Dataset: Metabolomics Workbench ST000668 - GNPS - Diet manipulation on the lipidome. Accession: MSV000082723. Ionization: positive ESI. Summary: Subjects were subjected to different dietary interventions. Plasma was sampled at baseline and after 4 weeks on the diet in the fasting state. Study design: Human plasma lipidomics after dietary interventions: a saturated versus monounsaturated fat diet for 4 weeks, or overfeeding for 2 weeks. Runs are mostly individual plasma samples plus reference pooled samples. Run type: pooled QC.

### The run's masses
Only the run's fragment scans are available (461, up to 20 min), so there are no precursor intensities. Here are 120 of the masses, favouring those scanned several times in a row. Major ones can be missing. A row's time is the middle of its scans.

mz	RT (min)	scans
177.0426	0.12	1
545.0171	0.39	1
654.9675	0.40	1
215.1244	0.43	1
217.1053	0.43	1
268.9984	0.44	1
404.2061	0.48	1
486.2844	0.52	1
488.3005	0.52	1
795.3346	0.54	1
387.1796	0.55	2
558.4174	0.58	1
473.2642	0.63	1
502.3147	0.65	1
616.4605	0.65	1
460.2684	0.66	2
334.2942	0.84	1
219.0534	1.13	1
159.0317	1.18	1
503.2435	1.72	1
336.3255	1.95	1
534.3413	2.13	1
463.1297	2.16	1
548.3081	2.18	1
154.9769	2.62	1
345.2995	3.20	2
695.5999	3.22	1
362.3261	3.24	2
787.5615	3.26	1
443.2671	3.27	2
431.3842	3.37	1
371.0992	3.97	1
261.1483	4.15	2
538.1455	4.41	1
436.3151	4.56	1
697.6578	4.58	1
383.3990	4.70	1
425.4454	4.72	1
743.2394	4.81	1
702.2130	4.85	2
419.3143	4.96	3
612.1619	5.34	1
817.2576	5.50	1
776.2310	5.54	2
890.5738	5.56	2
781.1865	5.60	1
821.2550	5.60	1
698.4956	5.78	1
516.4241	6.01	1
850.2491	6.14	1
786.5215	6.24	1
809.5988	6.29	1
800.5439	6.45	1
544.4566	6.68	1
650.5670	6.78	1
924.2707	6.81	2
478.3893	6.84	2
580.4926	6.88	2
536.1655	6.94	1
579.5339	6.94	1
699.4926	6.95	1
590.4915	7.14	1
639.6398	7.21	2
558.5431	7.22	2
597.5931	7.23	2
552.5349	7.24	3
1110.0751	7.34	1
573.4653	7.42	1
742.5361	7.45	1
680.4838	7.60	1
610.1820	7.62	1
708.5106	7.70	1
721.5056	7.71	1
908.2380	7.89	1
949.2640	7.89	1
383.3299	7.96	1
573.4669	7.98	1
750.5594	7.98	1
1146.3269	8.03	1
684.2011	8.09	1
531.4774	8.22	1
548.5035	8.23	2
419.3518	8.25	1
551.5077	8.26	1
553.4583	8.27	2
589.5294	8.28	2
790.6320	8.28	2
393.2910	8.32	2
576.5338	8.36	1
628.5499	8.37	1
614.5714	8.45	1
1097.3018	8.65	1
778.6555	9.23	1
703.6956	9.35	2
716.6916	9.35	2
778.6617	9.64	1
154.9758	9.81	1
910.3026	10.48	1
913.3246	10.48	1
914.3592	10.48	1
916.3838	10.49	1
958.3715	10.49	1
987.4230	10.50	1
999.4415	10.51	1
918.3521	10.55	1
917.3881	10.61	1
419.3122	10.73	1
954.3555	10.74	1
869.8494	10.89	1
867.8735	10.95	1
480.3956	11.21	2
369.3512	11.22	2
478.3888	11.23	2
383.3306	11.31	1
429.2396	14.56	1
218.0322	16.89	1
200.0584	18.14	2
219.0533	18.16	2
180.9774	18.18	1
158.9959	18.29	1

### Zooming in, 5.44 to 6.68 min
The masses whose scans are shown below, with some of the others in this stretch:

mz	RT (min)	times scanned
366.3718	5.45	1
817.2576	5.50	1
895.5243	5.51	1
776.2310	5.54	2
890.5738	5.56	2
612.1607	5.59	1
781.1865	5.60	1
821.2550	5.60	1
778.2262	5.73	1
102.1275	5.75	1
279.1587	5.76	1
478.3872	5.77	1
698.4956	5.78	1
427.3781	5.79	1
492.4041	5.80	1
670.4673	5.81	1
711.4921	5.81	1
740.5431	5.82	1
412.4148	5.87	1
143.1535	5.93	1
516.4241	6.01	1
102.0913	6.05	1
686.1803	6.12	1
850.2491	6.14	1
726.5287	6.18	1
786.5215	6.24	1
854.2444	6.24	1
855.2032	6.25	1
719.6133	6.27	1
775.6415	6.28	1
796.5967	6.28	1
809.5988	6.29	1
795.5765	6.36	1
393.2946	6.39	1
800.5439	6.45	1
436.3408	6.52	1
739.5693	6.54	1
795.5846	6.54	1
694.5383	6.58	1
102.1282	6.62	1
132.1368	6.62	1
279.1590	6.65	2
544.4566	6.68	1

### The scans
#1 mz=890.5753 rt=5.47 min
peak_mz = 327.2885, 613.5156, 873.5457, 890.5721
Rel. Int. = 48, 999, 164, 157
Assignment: Likely formula C46H81O13P ([M+NH4]+, ion C46H85NO13P+). Confidence 0.99. Class: Glycerophospholipids.
Annotated peaks:
- 327.2885 C20H39O3+
- 873.5457 C46H82O13P+ (NH3 lost)
- 890.5721 C46H85NO13P+ precursor

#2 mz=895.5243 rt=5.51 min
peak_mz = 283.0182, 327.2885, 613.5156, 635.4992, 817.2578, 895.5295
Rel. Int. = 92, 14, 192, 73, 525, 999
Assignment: Comes out with scan 1, and the two masses fit one molecule, C46H81O13P, as [M+NH4]+ there and [M+Na]+ here. That would make the ion C46H81NaO13P+.

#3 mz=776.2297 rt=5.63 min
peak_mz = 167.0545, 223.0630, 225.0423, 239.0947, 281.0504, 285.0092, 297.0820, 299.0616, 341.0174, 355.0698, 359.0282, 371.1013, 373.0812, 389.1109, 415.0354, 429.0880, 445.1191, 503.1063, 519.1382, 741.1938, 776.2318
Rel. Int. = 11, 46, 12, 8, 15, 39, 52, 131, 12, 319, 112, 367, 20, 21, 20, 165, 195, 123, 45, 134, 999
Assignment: Likely siloxane background ion. Confidence 0.95.

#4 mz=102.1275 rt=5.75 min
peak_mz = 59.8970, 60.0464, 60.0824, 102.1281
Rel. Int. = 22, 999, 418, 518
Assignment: Ion formula probably C6H16N+. Some main peaks are unassigned, so the spectrum may be mixed.

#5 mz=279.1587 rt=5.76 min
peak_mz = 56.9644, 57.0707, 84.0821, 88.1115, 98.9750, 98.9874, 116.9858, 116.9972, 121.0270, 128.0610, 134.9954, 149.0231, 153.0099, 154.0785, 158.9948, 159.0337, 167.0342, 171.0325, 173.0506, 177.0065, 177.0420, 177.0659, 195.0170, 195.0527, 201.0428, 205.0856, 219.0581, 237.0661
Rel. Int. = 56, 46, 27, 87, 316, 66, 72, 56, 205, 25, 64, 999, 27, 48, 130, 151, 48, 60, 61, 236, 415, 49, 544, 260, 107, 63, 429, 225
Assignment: Likely formula C16H22O4 ([M+H]+, ion C16H23O4+). Some main peaks are unassigned, so the spectrum may be mixed.

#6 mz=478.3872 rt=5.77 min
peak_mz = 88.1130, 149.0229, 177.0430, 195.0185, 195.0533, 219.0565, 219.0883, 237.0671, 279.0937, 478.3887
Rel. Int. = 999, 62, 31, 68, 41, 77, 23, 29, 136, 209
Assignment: Ion formula probably C29H52NO4+. This scan alone may not settle the call. Confidence 0.74.
Annotated peaks:
- 88.1130 C5H14N+
- 149.0229 C8H5O3+
- 478.3887 C29H52NO4+ precursor

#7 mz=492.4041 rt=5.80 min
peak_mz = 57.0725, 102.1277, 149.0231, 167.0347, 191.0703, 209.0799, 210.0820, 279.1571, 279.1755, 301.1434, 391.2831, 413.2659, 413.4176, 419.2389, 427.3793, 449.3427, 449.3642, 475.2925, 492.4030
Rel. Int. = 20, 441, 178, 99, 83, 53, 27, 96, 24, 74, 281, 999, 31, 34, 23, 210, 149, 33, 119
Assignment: Ion formula probably C30H54NO4+. This scan alone may not settle the call. Some main peaks are unassigned, so the spectrum may be mixed.

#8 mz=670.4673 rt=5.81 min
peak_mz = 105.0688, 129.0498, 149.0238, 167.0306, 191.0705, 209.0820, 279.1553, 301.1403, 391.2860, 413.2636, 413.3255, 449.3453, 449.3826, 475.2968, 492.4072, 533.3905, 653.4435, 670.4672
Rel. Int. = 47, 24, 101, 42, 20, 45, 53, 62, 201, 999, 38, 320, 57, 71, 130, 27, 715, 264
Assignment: Precursor loses NH3 to 653.4435.

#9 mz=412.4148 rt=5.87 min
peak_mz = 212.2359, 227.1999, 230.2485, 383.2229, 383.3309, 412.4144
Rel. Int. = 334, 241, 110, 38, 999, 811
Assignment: Ion formula probably C26H54NO2+.

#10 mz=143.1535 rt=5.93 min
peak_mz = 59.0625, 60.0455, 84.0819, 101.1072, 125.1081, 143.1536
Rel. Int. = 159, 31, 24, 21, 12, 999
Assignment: Likely formula C8H18N2 ([M+H]+, ion C8H19N2+).

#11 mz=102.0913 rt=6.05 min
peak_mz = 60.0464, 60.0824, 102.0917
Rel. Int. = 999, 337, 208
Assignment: Ion formula probably C5H12NO+. Some main peaks are unassigned, so the spectrum may be mixed.

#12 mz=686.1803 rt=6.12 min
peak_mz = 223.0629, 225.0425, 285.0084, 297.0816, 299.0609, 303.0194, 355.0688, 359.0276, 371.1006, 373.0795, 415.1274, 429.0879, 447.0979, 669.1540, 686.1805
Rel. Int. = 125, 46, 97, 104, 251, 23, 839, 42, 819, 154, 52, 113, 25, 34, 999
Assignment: Likely siloxane background ion. Confidence 0.95.

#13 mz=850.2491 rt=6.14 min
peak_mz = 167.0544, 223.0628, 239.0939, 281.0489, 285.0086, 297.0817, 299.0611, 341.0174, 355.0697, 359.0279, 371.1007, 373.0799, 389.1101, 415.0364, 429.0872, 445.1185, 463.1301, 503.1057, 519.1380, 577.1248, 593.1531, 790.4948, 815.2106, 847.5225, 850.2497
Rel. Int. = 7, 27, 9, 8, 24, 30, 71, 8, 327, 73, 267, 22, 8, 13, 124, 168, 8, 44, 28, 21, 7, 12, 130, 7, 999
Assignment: Likely siloxane background ion. Confidence 0.95.

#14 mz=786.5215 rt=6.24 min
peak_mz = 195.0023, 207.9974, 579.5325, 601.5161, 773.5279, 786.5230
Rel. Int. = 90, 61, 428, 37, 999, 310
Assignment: Ion formula probably C40H78NNaO10P+. Another ion of the same compound would help confirm this. Some main peaks are unassigned, so the spectrum may be mixed.

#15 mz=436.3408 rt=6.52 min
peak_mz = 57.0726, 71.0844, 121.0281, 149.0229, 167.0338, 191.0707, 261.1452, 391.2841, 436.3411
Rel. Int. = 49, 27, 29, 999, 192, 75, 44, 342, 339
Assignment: Likely formula C26H42O4 ([M+NH4]+, ion C26H46NO4+). Confidence 0.87. Class: Benzene and substituted derivatives. This scan alone may not settle the call.
Annotated peaks:
- 149.0229 C8H5O3+
- 167.0338 C8H7O4+
- 191.0707 C11H11O3+
- 391.2841 C24H39O4+ (C2H7N lost)
- 436.3411 C26H46NO4+ precursor

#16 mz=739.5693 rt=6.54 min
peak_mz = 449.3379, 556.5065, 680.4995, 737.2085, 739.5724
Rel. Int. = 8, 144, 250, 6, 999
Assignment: Likely formula C40H81N2O6P ([M+Na]+, ion C40H81N2NaO6P+). Confidence 0.88. Class: Sphingolipids.
Annotated peaks:
- 680.4995 C37H72NNaO6P+ (C3H9N lost)
- 739.5724 C40H81N2NaO6P+ precursor

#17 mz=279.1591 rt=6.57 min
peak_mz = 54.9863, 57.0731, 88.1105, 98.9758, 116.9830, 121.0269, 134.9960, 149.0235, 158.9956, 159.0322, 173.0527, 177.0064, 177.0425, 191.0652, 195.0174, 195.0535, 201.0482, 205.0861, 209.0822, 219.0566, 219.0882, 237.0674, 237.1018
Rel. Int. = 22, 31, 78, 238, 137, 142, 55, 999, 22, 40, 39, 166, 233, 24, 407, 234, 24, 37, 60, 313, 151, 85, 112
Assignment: Likely formula C16H22O4 ([M+H]+, ion C16H23O4+). Some main peaks are unassigned, so the spectrum may be mixed.

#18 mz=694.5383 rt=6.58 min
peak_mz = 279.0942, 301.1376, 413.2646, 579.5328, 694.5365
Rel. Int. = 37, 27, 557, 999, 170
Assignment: Composition C37H77NO8P+; not identified further.

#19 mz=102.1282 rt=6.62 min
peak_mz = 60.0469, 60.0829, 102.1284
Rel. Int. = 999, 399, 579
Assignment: Ion formula probably C6H16N+. Some main peaks are unassigned, so the spectrum may be mixed.

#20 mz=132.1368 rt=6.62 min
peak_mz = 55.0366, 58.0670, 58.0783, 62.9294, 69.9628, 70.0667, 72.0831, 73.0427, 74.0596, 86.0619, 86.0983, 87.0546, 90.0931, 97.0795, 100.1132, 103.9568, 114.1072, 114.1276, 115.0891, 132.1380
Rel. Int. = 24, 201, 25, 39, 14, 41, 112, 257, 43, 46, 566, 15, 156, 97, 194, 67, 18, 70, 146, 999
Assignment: Precursor loses H2O to 114.1276. By mass alone: 114.1276 C7H16N+, 74.0596 C3H8NO+.

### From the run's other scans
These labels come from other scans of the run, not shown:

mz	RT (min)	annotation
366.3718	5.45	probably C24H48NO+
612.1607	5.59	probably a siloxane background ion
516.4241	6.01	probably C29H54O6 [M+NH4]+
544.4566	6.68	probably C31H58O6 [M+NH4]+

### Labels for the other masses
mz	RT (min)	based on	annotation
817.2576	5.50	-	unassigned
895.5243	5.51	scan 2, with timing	probably [M+Na]+ of the molecule that gives 890.5738 (C46H81O13P)
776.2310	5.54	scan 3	probably a siloxane background ion
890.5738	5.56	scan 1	probably C46H81O13P [M+NH4]+
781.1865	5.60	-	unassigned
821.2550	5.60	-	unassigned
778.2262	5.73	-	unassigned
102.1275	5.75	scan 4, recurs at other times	tentatively C6H16N+ (the spectrum may be mixed) (perhaps background, or a peak's tail)
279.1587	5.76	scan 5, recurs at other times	probably C16H22O4 [M+H]+ (the spectrum may be mixed) (perhaps background, or a peak's tail)
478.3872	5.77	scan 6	tentatively C29H52NO4+
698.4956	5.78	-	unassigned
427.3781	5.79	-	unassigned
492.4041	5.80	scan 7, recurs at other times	tentatively C30H54NO4+ (the spectrum may be mixed) (perhaps background, or a peak's tail)
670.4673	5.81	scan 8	unassigned
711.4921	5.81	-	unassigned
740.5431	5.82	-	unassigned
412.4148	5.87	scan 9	tentatively C26H54NO2+
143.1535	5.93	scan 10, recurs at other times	probably C8H18N2 [M+H]+ (perhaps background, or a peak's tail)
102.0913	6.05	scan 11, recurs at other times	tentatively C5H12NO+ (the spectrum may be mixed) (perhaps background, or a peak's tail)
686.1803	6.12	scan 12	probably a siloxane background ion
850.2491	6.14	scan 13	probably a siloxane background ion
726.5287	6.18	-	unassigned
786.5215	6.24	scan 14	tentatively C40H78NNaO10P+ (the spectrum may be mixed)
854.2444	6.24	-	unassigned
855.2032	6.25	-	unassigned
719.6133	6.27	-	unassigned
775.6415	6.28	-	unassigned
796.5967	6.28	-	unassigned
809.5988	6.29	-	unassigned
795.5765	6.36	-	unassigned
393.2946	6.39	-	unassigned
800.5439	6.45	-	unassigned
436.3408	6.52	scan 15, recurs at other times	probably C26H42O4 [M+NH4]+ (perhaps background, or a peak's tail)
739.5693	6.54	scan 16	probably C40H81N2O6P [M+Na]+
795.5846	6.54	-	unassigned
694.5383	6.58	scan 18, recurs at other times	probably C37H77NO8P+ (perhaps background, or a peak's tail)
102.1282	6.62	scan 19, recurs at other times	tentatively C6H16N+ (the spectrum may be mixed) (perhaps background, or a peak's tail)
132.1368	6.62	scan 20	unassigned
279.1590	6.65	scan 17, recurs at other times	probably C16H22O4 [M+H]+ (the spectrum may be mixed) (perhaps background, or a peak's tail)

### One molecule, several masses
- At 5.56 min, 2 masses probably come from one molecule, C46H81O13P: 890.5738 [M+NH4]+ and 895.5243 [M+Na]+.